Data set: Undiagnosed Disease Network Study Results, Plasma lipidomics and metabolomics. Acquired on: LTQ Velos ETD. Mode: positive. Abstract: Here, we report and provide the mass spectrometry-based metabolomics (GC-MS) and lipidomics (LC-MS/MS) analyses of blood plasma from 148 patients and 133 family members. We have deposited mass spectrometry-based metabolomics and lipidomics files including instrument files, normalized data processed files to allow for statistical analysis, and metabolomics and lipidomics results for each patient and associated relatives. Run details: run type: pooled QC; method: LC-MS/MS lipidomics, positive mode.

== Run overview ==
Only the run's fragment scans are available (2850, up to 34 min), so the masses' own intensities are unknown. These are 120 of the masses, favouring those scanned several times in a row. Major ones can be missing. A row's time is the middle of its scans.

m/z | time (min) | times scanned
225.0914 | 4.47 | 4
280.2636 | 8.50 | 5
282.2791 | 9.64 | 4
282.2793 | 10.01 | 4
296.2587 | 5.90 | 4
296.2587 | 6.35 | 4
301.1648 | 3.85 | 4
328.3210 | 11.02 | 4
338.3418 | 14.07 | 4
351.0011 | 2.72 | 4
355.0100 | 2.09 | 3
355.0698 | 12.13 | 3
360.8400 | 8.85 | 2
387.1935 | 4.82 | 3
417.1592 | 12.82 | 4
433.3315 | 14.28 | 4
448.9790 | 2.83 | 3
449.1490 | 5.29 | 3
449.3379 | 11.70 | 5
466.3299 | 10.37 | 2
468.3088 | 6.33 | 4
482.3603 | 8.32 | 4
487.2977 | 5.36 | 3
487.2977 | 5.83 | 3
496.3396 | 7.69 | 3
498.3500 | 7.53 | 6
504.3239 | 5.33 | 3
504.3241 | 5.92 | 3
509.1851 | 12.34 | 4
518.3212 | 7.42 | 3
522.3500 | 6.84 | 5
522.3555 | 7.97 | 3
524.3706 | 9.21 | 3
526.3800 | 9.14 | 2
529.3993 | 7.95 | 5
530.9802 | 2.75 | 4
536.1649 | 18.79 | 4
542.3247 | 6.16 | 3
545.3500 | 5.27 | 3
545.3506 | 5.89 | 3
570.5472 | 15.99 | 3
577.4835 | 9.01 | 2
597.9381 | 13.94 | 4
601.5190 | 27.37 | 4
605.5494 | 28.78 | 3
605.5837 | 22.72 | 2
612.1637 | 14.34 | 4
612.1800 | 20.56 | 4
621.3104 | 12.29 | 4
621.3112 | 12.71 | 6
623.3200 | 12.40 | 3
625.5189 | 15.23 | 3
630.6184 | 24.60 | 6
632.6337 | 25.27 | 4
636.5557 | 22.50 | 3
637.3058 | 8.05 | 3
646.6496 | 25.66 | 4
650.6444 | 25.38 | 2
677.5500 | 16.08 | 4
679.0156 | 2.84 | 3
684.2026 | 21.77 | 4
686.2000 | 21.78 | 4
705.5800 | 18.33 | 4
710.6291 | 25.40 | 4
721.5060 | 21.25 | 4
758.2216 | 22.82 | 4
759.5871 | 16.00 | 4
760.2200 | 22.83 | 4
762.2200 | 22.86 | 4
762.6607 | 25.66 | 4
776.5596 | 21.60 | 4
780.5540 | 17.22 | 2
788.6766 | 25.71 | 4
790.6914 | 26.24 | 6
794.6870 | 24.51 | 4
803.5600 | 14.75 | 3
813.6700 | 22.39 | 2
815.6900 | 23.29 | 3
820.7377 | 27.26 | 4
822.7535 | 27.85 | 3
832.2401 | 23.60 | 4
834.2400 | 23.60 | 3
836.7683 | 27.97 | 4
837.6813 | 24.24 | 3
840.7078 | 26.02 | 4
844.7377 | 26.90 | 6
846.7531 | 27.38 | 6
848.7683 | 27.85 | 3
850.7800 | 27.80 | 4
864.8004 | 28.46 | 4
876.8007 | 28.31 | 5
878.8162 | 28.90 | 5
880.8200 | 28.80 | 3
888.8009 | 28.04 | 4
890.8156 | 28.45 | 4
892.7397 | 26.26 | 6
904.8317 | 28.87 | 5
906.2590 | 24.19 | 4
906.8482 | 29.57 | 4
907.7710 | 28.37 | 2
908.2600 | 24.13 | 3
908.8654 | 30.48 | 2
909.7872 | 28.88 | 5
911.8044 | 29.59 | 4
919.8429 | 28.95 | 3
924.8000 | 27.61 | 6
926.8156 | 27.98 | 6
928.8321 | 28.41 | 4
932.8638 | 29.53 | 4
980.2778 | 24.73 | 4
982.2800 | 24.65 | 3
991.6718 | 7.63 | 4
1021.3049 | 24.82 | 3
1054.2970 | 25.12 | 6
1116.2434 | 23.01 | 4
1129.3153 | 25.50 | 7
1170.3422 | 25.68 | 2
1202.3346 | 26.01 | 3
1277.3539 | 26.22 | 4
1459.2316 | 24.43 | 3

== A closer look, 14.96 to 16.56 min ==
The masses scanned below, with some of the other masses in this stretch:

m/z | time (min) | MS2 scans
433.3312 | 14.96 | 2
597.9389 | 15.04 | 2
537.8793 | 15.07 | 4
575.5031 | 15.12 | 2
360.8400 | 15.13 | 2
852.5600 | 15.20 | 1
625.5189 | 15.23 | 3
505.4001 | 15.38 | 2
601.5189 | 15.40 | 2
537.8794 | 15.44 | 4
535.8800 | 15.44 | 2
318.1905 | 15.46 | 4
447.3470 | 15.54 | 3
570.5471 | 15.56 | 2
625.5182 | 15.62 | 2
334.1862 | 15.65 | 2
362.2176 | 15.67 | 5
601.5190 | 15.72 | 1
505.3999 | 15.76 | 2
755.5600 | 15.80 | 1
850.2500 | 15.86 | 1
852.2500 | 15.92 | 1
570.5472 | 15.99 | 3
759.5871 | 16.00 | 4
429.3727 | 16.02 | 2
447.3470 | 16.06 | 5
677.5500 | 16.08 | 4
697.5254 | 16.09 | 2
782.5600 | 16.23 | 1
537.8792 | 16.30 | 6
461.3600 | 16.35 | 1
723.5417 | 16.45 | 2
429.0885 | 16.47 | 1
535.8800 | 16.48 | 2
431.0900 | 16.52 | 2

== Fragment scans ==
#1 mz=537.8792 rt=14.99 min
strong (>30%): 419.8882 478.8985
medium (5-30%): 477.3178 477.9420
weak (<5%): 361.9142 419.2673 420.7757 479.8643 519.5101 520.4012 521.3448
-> Likely inorganic or metal-containing ion.

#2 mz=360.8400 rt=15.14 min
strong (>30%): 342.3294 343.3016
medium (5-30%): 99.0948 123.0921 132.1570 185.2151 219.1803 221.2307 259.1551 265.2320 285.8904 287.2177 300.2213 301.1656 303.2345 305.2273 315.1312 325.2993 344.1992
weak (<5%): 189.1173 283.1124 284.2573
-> Likely inorganic or metal-containing ion. A better scan would help confirm this.

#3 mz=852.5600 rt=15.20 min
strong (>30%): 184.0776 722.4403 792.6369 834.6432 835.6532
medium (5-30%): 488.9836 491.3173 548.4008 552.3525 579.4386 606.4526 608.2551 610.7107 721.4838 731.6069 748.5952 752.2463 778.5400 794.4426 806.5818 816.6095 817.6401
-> Tentative composition C43H83NO13P+. Another ion of the same compound would help confirm this.

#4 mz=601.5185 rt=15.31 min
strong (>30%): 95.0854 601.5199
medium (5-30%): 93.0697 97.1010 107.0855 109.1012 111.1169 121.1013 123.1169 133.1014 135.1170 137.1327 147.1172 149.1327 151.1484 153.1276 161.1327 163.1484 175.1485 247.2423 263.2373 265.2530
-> Ion C39H69O4+, likely [M+H-H2O]+ of C39H70O5; structure open.
Annotated peaks:
  93.0697: C7H9+
  95.0854: C7H11+
  97.1010: C7H13+
  107.0855: C8H11+
  109.1012: C8H13+
  111.1169: C8H15+
  121.1013: C9H13+
  123.1169: C9H15+
  133.1014: C10H13+
  135.1170: C10H15+
  137.1327: C10H17+
  147.1172: C11H15+
  149.1327: C11H17+
  151.1484: C11H19+
  153.1276: C10H17O+
  161.1327: C12H17+
  163.1484: C12H19+
  175.1485: C13H19+
  247.2423: C18H31+
  263.2373: C18H31O+
  265.2530: C18H33O+
  601.5199: C39H69O4+ (precursor)

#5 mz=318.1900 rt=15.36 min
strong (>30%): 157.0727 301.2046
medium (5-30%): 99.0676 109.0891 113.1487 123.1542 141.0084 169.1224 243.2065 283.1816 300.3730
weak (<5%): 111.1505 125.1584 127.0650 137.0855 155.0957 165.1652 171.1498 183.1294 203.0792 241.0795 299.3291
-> The ion is C15H28NO6+. A better scan would help confirm this. Some main peaks are unassigned, so the spectrum may be mixed.

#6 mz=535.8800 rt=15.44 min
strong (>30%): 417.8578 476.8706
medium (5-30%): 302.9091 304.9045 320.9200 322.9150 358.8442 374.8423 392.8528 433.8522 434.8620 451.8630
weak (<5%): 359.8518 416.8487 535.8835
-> Likely inorganic or metal-containing ion.

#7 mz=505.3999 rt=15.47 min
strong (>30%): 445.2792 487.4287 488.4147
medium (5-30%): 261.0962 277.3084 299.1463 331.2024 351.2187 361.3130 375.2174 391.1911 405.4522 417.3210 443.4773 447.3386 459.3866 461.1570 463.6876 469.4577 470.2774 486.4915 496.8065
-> Tentative composition C30H53N2O4+. A better scan would help confirm this.

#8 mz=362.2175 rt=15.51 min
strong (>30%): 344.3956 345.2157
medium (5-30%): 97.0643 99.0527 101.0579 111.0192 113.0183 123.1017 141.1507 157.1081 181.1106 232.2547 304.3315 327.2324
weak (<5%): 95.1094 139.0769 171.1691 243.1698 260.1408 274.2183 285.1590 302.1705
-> The ion is C17H32NO7+. A better scan would help confirm this.
Annotated peaks:
  97.0643: C6H9O+

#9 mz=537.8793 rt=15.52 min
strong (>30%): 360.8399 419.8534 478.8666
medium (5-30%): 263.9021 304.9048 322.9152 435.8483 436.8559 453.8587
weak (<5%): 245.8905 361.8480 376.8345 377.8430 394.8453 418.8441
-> Likely inorganic or metal-containing ion.

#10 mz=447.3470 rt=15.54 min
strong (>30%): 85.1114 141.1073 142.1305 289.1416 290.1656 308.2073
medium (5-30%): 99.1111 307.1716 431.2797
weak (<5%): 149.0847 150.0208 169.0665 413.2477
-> Tentative composition C28H47O4+. A better scan would help confirm this. Some main peaks are unassigned, so the spectrum may be mixed.

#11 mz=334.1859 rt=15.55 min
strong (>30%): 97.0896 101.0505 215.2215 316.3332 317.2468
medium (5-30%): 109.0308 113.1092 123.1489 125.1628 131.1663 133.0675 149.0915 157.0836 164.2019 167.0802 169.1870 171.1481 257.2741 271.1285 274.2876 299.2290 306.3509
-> Tentative composition C15H28NO7+. A better scan would help confirm this.

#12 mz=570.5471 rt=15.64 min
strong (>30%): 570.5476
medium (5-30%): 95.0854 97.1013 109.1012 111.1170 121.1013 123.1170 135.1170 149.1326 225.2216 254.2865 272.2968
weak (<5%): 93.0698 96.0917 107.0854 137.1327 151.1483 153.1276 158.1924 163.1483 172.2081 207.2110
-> Low-mass fragments fit 163.1483 C12H19+, 153.1276 C10H17O+, 151.1483 C11H19+, 149.1326 C11H17+, 137.1327 C10H17+, 135.1170 C10H15+, 123.1170 C9H15+, 121.1013 C9H13+, 111.1170 C8H15+, 109.1012 C8H13+, 107.0854 C8H11+, 97.1013 C7H13+, 95.0854 C7H11+, 93.0698 C7H9+. No confident formula. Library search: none.

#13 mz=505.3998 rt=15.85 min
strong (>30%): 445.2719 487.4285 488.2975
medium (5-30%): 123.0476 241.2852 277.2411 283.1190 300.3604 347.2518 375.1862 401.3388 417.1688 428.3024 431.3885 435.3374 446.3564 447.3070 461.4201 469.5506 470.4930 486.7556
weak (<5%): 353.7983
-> Tentative composition C30H53N2O4+. A better scan would help confirm this.

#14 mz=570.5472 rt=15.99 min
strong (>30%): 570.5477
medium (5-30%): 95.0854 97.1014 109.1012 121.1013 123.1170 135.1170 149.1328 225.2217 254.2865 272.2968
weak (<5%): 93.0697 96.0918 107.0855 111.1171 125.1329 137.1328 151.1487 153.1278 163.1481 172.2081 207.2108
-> Low-mass fragments fit 163.1481 C12H19+, 153.1278 C10H17O+, 151.1487 C11H19+, 149.1328 C11H17+, 137.1328 C10H17+, 135.1170 C10H15+, 125.1329 C9H17+, 123.1170 C9H15+, 121.1013 C9H13+, 111.1171 C8H15+, 109.1012 C8H13+, 107.0855 C8H11+, 97.1014 C7H13+, 95.0854 C7H11+, 93.0697 C7H9+. No confident formula. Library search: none.

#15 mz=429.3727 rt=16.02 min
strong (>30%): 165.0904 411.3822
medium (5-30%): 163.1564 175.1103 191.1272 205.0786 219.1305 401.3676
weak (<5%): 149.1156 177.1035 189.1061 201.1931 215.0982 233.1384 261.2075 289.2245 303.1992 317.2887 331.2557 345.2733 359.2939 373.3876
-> Tentative composition C29H49O2+.

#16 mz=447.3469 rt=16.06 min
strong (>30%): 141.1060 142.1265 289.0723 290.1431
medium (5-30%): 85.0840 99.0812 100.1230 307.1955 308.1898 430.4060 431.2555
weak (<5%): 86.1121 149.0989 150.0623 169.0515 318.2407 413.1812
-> Tentative composition C28H47O4+. Some main peaks are unassigned, so the spectrum may be mixed.

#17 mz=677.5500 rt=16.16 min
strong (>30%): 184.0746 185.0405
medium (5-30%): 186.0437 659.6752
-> Tentative composition C37H76N2O6P+. What was isolated is the M+2 isotope of that ion.

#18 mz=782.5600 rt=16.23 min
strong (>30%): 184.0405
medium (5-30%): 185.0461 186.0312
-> Tentative composition C44H79NO8P+. What was isolated is the M+2 isotope of that ion.

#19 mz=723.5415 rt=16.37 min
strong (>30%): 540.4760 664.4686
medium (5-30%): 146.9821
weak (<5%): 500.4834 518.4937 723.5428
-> Tentatively the lipid SM 34:2;O2 (C39H77N2O6P, [M+Na]+).
Annotated peaks:
  146.9821: C2H5NaO4P+
  664.4686: C36H68NNaO6P+ (C3H9N lost)
  723.5428: C39H77N2NaO6P+ (precursor)

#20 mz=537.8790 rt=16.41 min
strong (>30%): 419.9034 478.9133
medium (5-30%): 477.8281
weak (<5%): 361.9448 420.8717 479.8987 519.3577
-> Likely inorganic or metal-containing ion.

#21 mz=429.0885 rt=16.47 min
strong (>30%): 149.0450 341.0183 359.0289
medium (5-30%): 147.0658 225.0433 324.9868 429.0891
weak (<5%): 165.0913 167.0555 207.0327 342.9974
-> Likely siloxane background ion.

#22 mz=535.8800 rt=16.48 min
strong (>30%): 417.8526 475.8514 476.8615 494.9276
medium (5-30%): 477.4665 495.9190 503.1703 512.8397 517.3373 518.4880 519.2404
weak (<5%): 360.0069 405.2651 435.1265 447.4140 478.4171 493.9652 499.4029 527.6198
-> Likely inorganic or metal-containing ion.

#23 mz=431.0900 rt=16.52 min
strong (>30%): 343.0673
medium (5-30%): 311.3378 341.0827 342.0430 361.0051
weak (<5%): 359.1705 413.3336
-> Ranked ion formulas (unconfirmed): C20H19N2O7S+, score 0.45. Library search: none.

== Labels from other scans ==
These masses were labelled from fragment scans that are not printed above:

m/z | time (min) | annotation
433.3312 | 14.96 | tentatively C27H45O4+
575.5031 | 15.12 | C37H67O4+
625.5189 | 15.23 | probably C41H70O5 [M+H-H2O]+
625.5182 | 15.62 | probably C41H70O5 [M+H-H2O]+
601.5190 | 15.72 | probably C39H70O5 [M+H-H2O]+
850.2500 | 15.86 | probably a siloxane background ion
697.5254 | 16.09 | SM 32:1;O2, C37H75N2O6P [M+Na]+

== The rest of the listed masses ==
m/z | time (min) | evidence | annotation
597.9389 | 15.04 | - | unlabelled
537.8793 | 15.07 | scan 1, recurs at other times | probably an inorganic or metal-containing ion (perhaps background, or a peak's tail)
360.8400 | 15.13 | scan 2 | probably an inorganic or metal-containing ion
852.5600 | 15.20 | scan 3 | tentatively C43H83NO13P+
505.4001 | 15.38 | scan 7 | tentatively C30H53N2O4+
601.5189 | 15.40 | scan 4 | probably C39H70O5 [M+H-H2O]+
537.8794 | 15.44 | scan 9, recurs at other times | probably an inorganic or metal-containing ion (perhaps background, or a peak's tail)
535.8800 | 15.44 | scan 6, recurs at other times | probably an inorganic or metal-containing ion (perhaps background, or a peak's tail)
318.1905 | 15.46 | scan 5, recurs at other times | probably C15H28NO6+ (the spectrum may be mixed) (perhaps background, or a peak's tail)
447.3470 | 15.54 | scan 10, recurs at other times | tentatively C28H47O4+ (the spectrum may be mixed) (perhaps background, or a peak's tail)
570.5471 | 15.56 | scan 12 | unlabelled
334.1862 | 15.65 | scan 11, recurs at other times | tentatively C15H28NO7+ (perhaps background, or a peak's tail)
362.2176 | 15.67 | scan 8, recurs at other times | probably C17H32NO7+ (perhaps background, or a peak's tail)
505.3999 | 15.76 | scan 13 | tentatively C30H53N2O4+
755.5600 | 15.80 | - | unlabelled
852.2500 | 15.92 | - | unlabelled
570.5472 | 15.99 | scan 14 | unlabelled
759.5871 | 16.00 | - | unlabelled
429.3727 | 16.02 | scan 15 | tentatively C29H49O2+
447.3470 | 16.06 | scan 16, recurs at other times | tentatively C28H47O4+ (the spectrum may be mixed) (perhaps background, or a peak's tail)
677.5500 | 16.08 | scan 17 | perhaps an isotope peak of C37H76N2O6P+
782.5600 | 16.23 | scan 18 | perhaps an isotope peak of C44H79NO8P+
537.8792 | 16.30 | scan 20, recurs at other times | probably an inorganic or metal-containing ion (perhaps background, or a peak's tail)
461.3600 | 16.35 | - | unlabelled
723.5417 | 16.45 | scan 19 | tentatively SM 34:2;O2, C39H77N2O6P [M+Na]+
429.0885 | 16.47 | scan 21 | probably a siloxane background ion
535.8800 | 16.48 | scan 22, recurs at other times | probably an inorganic or metal-containing ion (perhaps background, or a peak's tail)
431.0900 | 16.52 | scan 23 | unlabelled